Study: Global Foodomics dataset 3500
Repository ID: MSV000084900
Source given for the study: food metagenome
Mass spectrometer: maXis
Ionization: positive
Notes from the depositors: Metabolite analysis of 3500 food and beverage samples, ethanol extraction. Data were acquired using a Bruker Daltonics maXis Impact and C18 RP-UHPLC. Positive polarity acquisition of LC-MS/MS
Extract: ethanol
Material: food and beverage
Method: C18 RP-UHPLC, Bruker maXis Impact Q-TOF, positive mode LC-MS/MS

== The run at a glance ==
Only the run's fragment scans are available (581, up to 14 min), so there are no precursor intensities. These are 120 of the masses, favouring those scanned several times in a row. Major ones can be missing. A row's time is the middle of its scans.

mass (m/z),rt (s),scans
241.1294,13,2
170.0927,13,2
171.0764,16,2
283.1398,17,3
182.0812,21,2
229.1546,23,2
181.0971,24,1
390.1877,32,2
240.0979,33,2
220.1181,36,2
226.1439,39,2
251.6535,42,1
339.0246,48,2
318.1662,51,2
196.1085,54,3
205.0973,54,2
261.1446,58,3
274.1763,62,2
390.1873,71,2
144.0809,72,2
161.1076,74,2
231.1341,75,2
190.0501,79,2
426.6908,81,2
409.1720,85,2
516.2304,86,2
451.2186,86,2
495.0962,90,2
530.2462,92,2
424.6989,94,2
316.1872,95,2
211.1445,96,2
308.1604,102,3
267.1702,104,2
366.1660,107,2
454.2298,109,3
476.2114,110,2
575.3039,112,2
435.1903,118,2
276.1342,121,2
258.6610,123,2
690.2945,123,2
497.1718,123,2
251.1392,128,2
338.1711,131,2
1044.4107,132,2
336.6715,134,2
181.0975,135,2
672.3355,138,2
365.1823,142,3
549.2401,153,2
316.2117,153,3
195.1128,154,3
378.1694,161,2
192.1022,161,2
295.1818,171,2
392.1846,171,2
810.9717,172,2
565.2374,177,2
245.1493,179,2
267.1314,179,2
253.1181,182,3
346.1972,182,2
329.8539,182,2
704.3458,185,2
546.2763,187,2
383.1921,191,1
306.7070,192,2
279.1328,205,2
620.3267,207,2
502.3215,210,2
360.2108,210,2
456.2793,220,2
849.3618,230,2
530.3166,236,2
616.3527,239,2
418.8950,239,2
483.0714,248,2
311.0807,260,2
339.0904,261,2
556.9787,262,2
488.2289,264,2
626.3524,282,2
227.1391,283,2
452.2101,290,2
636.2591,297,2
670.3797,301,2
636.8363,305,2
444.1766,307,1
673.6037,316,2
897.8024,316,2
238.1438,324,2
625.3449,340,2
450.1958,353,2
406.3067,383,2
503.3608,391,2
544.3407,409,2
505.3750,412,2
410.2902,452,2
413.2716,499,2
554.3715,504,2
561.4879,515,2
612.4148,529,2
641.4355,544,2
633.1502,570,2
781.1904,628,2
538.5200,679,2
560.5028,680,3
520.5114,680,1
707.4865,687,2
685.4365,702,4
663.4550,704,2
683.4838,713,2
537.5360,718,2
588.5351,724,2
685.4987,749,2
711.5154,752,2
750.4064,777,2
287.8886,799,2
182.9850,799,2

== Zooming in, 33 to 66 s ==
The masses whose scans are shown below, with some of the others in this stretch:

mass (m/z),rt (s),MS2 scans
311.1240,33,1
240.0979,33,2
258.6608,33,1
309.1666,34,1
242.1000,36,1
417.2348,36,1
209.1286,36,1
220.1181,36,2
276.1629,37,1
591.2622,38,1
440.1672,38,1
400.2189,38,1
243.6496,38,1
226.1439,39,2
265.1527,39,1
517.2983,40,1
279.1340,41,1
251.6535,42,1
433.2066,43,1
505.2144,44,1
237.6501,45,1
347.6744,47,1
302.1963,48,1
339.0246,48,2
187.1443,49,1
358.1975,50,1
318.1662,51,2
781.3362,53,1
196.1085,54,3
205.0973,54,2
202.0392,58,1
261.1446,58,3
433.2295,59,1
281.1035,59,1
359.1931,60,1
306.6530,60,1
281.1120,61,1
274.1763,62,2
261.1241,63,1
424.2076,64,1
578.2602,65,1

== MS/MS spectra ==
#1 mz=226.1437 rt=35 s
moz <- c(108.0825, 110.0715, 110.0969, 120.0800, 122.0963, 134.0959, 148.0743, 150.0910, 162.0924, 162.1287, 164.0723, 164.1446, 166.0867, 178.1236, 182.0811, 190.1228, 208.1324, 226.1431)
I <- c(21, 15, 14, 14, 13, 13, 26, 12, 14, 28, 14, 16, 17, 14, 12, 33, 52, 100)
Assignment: Ion formula C12H20NO3+; adduct and structure open.
Annotated peaks:
110.0969 C7H12N+
122.0963 C8H12N+
134.0959 C9H12N+ (C3H8O3 lost)
150.0910 C9H12NO+ (C3H8O2 lost)
162.0924 C10H12NO+
162.1287 C11H16N+ (CH2O2 + H2O lost)
164.1446 C11H18N+ (CH2O3 lost)
166.0867 C9H12NO2+ (C3H8O lost)
178.1236 C11H16NO+ (CH4O2 lost)
182.0811 C9H12NO3+ (C3H8 lost)
190.1228 C12H16NO+ (2 H2O lost)
226.1431 C12H20NO3+ precursor

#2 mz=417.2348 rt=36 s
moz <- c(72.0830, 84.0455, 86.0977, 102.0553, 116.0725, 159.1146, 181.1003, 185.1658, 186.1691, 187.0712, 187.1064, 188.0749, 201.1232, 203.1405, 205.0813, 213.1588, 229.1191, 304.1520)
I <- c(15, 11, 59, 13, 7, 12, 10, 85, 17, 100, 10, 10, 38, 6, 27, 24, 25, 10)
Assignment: C18H33N4O7+; most likely C18H32N4O7 as [M+H]+. No structure assigned.
Annotated peaks:
84.0455 C4H6NO+
102.0553 C4H8NO2+
185.1658 C10H21N2O+
187.0712 C7H11N2O4+
201.1232 C9H17N2O3+
229.1191 C10H17N2O4+

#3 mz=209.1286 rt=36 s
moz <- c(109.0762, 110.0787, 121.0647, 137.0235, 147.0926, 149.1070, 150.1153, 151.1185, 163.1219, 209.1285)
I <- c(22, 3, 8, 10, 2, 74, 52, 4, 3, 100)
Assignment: Ion formula C11H17N2O2+; adduct and structure open.
Annotated peaks:
109.0762 C6H9N2+
121.0647 C8H9O+ (C3H8N2O lost)
149.1070 C9H13N2+ (C2H4O2 lost)
150.1153 C9H14N2+•
209.1285 C11H17N2O2+ precursor

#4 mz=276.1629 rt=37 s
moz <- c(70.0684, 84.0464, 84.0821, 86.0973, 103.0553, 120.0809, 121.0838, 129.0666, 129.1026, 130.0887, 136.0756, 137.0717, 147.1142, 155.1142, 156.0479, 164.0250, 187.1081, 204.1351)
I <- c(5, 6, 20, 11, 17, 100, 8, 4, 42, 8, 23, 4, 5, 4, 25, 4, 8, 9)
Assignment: No confident formula. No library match.

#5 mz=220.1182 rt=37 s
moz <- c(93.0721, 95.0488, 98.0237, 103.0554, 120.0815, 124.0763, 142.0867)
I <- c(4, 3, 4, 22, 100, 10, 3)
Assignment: Likely pantothenic acid, CC(C)(CO)C(O)C(=O)NCCC(=O)O (C9H17NO5, [M+H]+).
Possible structures for C9H17NO5 [M+H]+ (probability):
pantothenic acid, CC(C)(CO)C(O)C(=O)NCCC(=O)O (88%)
other (12%)
Annotated peaks:
103.0554 C8H7+
120.0815 C8H10N+
124.0763 C7H10NO+

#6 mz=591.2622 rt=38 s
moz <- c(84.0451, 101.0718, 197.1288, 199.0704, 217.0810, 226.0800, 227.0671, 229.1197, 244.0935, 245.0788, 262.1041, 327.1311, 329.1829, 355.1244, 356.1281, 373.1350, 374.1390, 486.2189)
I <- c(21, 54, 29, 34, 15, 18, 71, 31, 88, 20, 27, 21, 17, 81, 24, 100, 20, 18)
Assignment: C23H39N6O12+; most likely C23H38N6O12 as [M+H]+. No structure assigned.
Possible structures for C23H38N6O12 [M+H]+ (probability):
CCC(C)C(NC(=O)C(CCC(N)=O)NC(=O)C(CC(=O)O)NC(=O)C(N)CCC(=O)O)C(=O)NC(CO)C(=O)O (in silico) (11%)
other (89%)
Annotated peaks:
84.0451 C4H6NO+
101.0718 C4H9N2O+
197.1288 C10H17N2O2+
199.0704 C6H9N5O3+•
217.0810 C6H11N5O4+•
227.0671 C9H11N2O5+
244.0935 C9H14N3O5+
245.0788 C10H9N6O2+
262.1041 C9H16N3O6+
327.1311 C13H19N4O6+
329.1829 C14H25N4O5+
486.2189 C20H32N5O9+

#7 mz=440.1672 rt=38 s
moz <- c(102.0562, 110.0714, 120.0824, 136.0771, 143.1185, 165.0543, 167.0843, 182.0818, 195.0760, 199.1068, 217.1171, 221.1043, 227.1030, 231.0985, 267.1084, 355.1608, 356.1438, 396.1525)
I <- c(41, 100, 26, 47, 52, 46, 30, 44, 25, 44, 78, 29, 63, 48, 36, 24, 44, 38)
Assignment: Tentative composition C19H26N3O9+.
Possible structures for C19H25N3O9 [M+H]+ (probability):
Glu-Glu-Tyr, NC(CCC(=O)O)C(=O)NC(CCC(=O)O)C(=O)NC(Cc1ccc(O)cc1)C(=O)O (14%)
Glu-Tyr-Glu, NC(CCC(=O)O)C(=O)NC(Cc1ccc(O)cc1)C(=O)NC(CCC(=O)O)C(=O)O (6%)
Tyr-Glu-Glu, NC(Cc1ccc(O)cc1)C(=O)NC(CCC(=O)O)C(=O)NC(CCC(=O)O)C(=O)O (4%)
other (76%)
Annotated peaks:
110.0714 C5H8N3+
143.1185 C7H15N2O+
165.0543 C9H9O3+
182.0818 C9H12NO3+
195.0760 C9H11N2O3+
221.1043 C12H15NO3+•
227.1030 C10H15N2O4+
231.0985 C9H15N2O5+
267.1084 C10H19O8+
396.1525 C18H24N2O8+•

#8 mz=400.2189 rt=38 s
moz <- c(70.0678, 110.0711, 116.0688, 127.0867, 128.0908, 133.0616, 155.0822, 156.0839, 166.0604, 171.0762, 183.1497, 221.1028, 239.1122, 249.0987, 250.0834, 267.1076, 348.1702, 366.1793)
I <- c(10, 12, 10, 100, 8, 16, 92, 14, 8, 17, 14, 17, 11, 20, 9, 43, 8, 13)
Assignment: C17H30N5O6+; most likely C17H29N5O6 as [M+H]+. No structure assigned. This scan alone may not settle the call.
Annotated peaks:
110.0711 C5H8N3+
127.0867 C6H11N2O+
133.0616 C4H9N2O3+
155.0822 C7H11N2O2+
171.0762 C7H11N2O3+
183.1497 C10H19N2O+
221.1028 C9H17O6+
366.1793 C16H24N5O5+

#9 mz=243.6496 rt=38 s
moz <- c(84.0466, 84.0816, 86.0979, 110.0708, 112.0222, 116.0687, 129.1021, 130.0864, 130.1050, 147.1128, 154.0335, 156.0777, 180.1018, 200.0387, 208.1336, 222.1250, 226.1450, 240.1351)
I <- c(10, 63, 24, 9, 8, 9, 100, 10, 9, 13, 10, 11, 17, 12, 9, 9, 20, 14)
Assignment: No confident formula. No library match.

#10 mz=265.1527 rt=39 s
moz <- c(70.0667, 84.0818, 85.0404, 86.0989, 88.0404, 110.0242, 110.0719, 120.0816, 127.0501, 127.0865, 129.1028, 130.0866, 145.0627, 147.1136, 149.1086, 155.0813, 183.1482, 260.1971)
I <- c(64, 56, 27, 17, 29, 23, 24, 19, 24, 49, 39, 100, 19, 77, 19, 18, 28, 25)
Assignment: Low-mass fragments fit 147.1136 C6H15N2O2+, 130.0866 C6H12NO2+, 127.0865 C6H11N2O+, 127.0501 C5H7N2O2+, 85.0404 C3H5N2O+. No confident formula. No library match.

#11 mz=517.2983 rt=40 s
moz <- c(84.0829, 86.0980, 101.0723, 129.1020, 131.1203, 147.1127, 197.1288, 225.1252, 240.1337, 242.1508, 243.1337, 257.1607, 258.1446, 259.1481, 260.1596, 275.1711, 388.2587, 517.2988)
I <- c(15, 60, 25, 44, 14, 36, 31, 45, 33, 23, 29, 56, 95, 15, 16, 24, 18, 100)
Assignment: C22H41N6O8+; most likely C22H40N6O8 as [M+H]+. No structure assigned.
Annotated peaks:
147.1127 C6H15N2O2+
197.1288 C10H17N2O2+
240.1337 C9H16N6O2+•
242.1508 C11H20N3O3+
243.1337 C11H19N2O4+
257.1607 C11H21N4O3+
258.1446 C11H20N3O4+
275.1711 C11H23N4O4+
517.2988 C22H41N6O8+ precursor

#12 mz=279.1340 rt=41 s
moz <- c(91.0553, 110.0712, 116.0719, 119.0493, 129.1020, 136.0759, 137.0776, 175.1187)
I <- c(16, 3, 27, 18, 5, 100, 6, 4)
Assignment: Tentatively tyrosyl-proline, NC(Cc1ccc(O)cc1)C(=O)N1CCCC1C(=O)O or a related isomer (C14H18N2O4, [M+H]+). This scan alone may not settle the call.
Annotated peaks:
91.0553 C7H7+
119.0493 C8H7O+
136.0759 C8H10NO+

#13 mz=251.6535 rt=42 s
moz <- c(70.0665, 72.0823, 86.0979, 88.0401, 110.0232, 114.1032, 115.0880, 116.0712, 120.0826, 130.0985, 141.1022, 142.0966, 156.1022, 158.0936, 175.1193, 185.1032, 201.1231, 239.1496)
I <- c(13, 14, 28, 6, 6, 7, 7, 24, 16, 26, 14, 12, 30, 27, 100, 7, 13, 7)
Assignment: No confident formula. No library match.

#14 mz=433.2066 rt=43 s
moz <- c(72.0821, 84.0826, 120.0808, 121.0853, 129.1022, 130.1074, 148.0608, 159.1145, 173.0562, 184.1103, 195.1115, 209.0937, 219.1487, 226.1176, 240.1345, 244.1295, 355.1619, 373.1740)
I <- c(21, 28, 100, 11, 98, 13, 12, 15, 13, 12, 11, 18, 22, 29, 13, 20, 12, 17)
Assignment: Low-mass fragments fit 173.0562 C6H9N2O4+, 148.0608 C5H10NO4+, 120.0808 C8H10N+. Possible markers: 120.0808 (phenylalanine immonium). No confident formula. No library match.

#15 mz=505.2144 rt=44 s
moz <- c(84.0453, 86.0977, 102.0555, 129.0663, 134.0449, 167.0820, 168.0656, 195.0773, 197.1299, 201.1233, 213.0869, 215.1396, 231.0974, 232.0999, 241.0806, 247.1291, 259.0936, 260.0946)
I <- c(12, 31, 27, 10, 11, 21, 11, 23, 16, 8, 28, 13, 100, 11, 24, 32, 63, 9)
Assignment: C20H33N4O11+; most likely C20H32N4O11 as [M+H]+. No structure assigned.
Possible structures for C20H32N4O11 [M+H]+ (probability):
CC(C)CC(NC(=O)C(CCC(=O)O)NC(=O)C(N)CCC(=O)O)C(=O)NC(CC(=O)O)C(=O)O (in silico) (14%)
CCC(C)C(NC(=O)C(CCC(=O)O)NC(=O)C(N)CCC(=O)O)C(=O)NC(CC(=O)O)C(=O)O (in silico) (6%)
other (80%)
Annotated peaks:
84.0453 C4H6NO+
102.0555 C4H8NO2+
129.0663 C5H9N2O2+
134.0449 C4H8NO4+
167.0820 C8H11N2O2+
168.0656 C8H10NO3+
195.0773 C9H11N2O3+
197.1299 C10H17N2O2+
201.1233 C9H17N2O3+
213.0869 C9H13N2O4+
215.1396 C10H19N2O3+
231.0974 C9H15N2O5+
247.1291 C10H19N2O5+
259.0936 C10H15N2O6+

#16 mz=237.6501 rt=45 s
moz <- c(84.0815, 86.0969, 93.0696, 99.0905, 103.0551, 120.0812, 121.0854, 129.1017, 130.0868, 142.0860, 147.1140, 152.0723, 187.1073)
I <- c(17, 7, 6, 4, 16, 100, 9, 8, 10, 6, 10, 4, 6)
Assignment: No confident formula. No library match.

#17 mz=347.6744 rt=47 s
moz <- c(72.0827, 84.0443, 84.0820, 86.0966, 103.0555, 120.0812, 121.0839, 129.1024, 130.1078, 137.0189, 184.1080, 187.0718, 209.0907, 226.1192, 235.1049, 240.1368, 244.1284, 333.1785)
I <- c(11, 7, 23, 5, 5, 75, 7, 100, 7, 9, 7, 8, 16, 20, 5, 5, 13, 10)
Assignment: Low-mass fragments fit 120.0812 C8H10N+, 86.0966 C5H12N+, 84.0443 C4H6NO+. Possible markers: 120.0812 (phenylalanine immonium). No confident formula. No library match.

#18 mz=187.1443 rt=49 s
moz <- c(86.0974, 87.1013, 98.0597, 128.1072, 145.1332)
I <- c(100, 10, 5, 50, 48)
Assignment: [M+H]+ of C9H18N2O2: N-(5-acetamidopentyl)acetamide, CC(=O)NCCCCCNC(C)=O.
Possible structures for C9H18N2O2 [M+H]+ (probability):
N-(5-acetamidopentyl)acetamide, CC(=O)NCCCCCNC(C)=O (99%)
other (1%)
Annotated peaks:
86.0974 C5H12N+
98.0597 C5H8NO+ (C4H11NO lost)
128.1072 C7H14NO+ (C2H5NO lost)
145.1332 C7H17N2O+ (C2H2O lost)

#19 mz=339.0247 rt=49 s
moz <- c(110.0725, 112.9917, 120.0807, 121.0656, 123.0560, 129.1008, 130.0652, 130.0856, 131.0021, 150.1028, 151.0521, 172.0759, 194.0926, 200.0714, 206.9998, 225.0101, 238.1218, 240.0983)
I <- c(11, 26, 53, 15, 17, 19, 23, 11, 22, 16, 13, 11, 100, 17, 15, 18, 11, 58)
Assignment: Low-mass fragments fit 130.0652 C9H8N+, 123.0560 C6H7N2O+, 121.0656 C8H9O+, 120.0807 C8H10N+. Possible markers: 130.0652 (indole methylene), 120.0807 (phenylalanine immonium). No confident formula. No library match.

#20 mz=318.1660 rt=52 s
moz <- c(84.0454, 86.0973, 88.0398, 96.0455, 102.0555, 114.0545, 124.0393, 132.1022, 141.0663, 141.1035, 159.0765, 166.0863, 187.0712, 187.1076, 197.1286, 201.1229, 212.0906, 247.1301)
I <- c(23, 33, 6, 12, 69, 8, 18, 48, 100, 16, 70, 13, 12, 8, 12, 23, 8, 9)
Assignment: C13H24N3O6+; most likely C13H23N3O6 as [M+H]+. No structure assigned.
Possible structures for C13H23N3O6 [M+H]+ (probability):
Gly-Glu-Leu, CC(C)CC(NC(=O)C(CCC(=O)O)NC(=O)CN)C(=O)O (12%)
Gly-Glu-Ile, CCC(C)C(NC(=O)C(CCC(=O)O)NC(=O)CN)C(=O)O (8%)
other (80%)
Annotated peaks:
84.0454 C4H6NO+
86.0973 C5H12N+
88.0398 C3H6NO2+
96.0455 C5H6NO+
102.0555 C4H8NO2+
114.0545 C5H8NO2+
124.0393 C6H6NO2+
132.1022 C6H14NO2+
141.0663 C6H9N2O2+
141.1035 C7H13N2O+
159.0765 C6H11N2O3+
166.0863 C9H12NO2+
187.0712 C7H11N2O4+
187.1076 C8H15N2O3+
197.1286 C10H17N2O2+
201.1229 C9H17N2O3+
247.1301 C10H19N2O5+ (C3H5NO lost)

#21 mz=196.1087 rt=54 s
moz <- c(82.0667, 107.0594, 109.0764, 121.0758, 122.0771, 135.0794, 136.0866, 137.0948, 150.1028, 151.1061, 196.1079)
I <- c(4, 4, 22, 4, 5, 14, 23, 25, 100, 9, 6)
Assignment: C9H14N3O2+; most likely C9H13N3O2 as [M+H]+. No structure assigned.
Annotated peaks:
109.0764 C6H9N2+ (C3H5NO2 lost)
121.0758 C7H9N2+ (C2H5NO2 lost)
135.0794 C7H9N3+•
136.0866 C7H10N3+ (C2H4O2 lost)
137.0948 C7H11N3+•
150.1028 C8H12N3+ (CH2O2 lost)
196.1079 C9H14N3O2+ precursor

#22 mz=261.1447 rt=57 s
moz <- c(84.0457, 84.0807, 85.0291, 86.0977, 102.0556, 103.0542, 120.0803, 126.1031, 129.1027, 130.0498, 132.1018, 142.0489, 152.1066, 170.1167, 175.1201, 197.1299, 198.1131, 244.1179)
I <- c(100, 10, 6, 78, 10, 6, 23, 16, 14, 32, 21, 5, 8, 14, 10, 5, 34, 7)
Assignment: Ion formula C11H21N2O5+; adduct and structure open.

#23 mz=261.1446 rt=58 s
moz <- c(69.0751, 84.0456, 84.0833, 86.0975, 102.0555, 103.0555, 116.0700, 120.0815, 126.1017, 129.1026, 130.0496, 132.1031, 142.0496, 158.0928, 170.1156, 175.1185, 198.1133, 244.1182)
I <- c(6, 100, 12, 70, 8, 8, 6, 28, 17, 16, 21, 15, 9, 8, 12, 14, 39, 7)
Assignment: C11H21N2O5+; most likely C11H20N2O5 as [M+H]+. No structure assigned. This scan alone may not settle the call.
Possible structures for C11H20N2O5 [M+H]+ (probability):
Glu-Leu, CC(C)CC(NC(=O)C(N)CCC(=O)O)C(=O)O (45%)
glutamylisoleucine, CCC(C)C(NC(=O)C(N)CCC(=O)O)C(=O)O (4%)
other (51%)
Annotated peaks:
86.0975 C5H12N+
102.0555 C4H8NO2+
116.0700 C5H10NO2+
120.0815 C8H10N+
130.0496 C5H8NO3+
132.1031 C6H14NO2+
142.0496 C6H8NO3+
198.1133 C10H16NO3+ (CH5NO2 lost)
244.1182 C11H18NO5+ (NH3 lost)

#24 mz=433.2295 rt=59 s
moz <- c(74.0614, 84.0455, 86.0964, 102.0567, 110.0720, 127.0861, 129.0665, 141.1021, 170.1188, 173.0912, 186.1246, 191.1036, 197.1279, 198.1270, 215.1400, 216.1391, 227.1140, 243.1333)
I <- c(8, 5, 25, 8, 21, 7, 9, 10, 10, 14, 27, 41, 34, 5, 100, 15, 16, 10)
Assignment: C18H33N4O8+; most likely C18H32N4O8 as [M+H]+. No structure assigned.
Annotated peaks:
84.0455 C4H6NO+
86.0964 C5H12N+
110.0720 C5H8N3+
127.0861 C6H11N2O+
129.0665 C5H9N2O2+
141.1021 C7H13N2O+
170.1188 C9H16NO2+
186.1246 C8H16N3O2+
191.1036 C7H15N2O4+
215.1400 C10H19N2O3+
216.1391 C14H18NO+

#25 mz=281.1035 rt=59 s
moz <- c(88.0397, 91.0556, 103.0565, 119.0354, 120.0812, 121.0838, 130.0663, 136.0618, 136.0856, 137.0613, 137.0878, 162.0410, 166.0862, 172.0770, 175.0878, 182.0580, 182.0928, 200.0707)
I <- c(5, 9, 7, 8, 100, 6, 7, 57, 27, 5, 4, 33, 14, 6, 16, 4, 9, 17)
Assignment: Low-mass fragments fit 136.0618 C5H6N5+, 120.0812 C8H10N+, 119.0354 C5H3N4+. Possible markers: 136.0618 (protonated adenine), 120.0812 (phenylalanine immonium). No confident formula. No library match.

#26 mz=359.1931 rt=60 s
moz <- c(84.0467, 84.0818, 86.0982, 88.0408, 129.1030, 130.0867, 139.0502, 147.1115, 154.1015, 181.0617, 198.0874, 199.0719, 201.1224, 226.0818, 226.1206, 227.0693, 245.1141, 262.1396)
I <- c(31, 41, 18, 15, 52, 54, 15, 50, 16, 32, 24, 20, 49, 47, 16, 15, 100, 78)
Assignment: Tentative composition C15H27N4O6+.
Possible structures for C15H26N4O6 [M+H]+ (probability):
prolylaspartyllysine, NCCCCC(NC(=O)C(CC(=O)O)NC(=O)C1CCCN1)C(=O)O (39%)
other (61%)
Annotated peaks:
84.0818 C5H10N+
130.0867 C6H12NO2+
139.0502 C6H7N2O2+
181.0617 C8H9N2O3+
198.0874 C8H12N3O3+
199.0719 C8H11N2O4+
226.0818 C9H12N3O4+
226.1206 C12H18O4+•
227.0693 C12H9N3O2+•
245.1141 C10H17N2O5+
262.1396 C10H20N3O5+ (C5H7NO lost)

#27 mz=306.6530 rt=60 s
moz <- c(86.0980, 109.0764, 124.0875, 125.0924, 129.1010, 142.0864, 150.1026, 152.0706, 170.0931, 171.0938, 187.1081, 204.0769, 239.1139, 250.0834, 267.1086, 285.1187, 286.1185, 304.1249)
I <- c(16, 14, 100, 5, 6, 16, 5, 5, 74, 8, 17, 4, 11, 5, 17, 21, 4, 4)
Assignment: No confident formula. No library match.

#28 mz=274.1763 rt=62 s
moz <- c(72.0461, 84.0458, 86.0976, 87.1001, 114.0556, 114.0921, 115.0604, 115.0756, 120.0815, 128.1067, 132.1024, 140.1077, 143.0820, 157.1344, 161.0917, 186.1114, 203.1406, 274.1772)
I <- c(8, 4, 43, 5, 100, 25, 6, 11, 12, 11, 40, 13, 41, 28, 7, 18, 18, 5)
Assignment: C12H24N3O4+; most likely C12H23N3O4 as [M+H]+. No structure assigned.
Annotated peaks:
86.0976 C5H12N+
114.0556 C5H8NO2+
114.0921 C6H12NO+
115.0756 C6H11O2+
120.0815 C8H10N+
128.1067 C7H14NO+
132.1024 C6H14NO2+
140.1077 C8H14NO+
143.0820 C6H11N2O2+
157.1344 C8H17N2O+
161.0917 C6H13N2O3+
274.1772 C12H24N3O4+ precursor

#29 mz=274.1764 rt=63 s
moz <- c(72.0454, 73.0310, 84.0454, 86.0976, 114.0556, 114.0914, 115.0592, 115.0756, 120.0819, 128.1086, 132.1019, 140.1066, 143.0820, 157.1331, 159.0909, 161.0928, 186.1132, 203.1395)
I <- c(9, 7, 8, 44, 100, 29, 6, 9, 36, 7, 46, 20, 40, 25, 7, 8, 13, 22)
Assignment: C12H24N3O4+; most likely C12H23N3O4 as [M+H]+. No structure assigned.
Annotated peaks:
72.0454 C3H6NO+
84.0454 C4H6NO+
86.0976 C5H12N+
114.0556 C5H8NO2+
114.0914 C6H12NO+
115.0756 C6H11O2+
120.0819 C8H10N+
132.1019 C6H14NO2+
140.1066 C8H14NO+
143.0820 C6H11N2O2+
157.1331 C8H17N2O+
161.0928 C6H13N2O3+
186.1132 C9H16NO3+ (C3H8N2O lost)
203.1395 C9H19N2O3+ (C3H5NO lost)

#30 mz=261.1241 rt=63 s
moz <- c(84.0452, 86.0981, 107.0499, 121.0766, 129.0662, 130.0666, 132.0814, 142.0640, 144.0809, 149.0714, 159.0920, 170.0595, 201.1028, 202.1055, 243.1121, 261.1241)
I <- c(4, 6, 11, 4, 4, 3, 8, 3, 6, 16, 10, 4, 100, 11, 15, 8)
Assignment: Ion formula C14H17N2O3+; adduct and structure open.
Annotated peaks:
107.0499 C7H7O+
121.0766 C7H9N2+
129.0662 C5H9N2O2+
132.0814 C9H10N+
144.0809 C10H10N+
149.0714 C8H9N2O+
159.0920 C10H11N2+
201.1028 C12H13N2O+ (C2H4O2 lost)
261.1241 C14H17N2O3+ precursor

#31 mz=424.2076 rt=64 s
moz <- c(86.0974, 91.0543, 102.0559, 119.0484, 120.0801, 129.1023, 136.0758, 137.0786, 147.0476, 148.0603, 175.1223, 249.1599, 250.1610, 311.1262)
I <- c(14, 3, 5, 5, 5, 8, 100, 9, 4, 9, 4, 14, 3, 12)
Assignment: C20H30N3O7+; most likely C20H29N3O7 as [M+H]+. No structure assigned.
Possible structures for C20H29N3O7 [M+H]+ (probability):
Tyr-Leu-Glu, CC(C)CC(NC(=O)C(N)Cc1ccc(O)cc1)C(=O)NC(CCC(=O)O)C(=O)O (49%)
Tyr-Ile-Glu, CCC(C)C(NC(=O)C(N)Cc1ccc(O)cc1)C(=O)NC(CCC(=O)O)C(=O)O (5%)
other (46%)
Annotated peaks:
86.0974 C5H12N+
102.0559 C4H8NO2+
120.0801 C8H10N+
136.0758 C8H10NO+
148.0603 C5H10NO4+
249.1599 C14H21N2O2+
311.1262 C17H17N3O3+•

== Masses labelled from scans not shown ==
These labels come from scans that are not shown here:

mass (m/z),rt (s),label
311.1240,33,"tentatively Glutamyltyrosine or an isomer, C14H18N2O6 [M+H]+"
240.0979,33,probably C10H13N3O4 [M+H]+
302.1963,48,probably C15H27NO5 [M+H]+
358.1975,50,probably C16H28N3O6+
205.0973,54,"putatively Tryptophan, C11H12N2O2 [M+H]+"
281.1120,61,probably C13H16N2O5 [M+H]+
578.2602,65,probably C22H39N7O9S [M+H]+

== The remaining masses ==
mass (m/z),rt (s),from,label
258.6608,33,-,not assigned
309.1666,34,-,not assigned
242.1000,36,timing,probably [M+Na]+ of the molecule that gives 220.1181 (likely pantothenic acid)
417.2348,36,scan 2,probably C18H32N4O7 [M+H]+
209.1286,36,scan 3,C11H17N2O2+
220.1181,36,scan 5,"likely pantothenic acid, C9H17NO5 [M+H]+"
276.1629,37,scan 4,not assigned
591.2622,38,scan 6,probably C23H38N6O12 [M+H]+
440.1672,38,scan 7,tentatively C19H26N3O9+
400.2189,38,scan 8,probably C17H29N5O6 [M+H]+
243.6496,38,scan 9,not assigned
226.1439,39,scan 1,C12H20NO3+
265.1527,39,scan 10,not assigned
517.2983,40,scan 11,probably C22H40N6O8 [M+H]+
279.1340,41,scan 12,"tentatively tyrosyl-proline or an isomer, C14H18N2O4 [M+H]+"
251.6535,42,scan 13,not assigned
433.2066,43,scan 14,not assigned
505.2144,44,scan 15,probably C20H32N4O11 [M+H]+
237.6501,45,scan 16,not assigned
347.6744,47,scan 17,not assigned
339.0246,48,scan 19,not assigned
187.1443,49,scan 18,"N-(5-acetamidopentyl)acetamide, C9H18N2O2 [M+H]+"
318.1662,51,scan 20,probably C13H23N3O6 [M+H]+
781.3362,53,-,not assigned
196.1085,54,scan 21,probably C9H13N3O2 [M+H]+
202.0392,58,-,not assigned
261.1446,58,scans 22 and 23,probably C11H20N2O5 [M+H]+
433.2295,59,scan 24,probably C18H32N4O8 [M+H]+
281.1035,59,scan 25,not assigned
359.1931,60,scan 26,tentatively C15H27N4O6+
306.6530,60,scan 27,not assigned
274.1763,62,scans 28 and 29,probably C12H23N3O4 [M+H]+
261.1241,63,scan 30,C14H17N2O3+
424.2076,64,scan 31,probably C20H29N3O7 [M+H]+

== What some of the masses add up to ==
- At 36 s, 2 masses probably come from one molecule, likely pantothenic acid (C9H17NO5): 220.1181 [M+H]+ and 242.1000 [M+Na]+.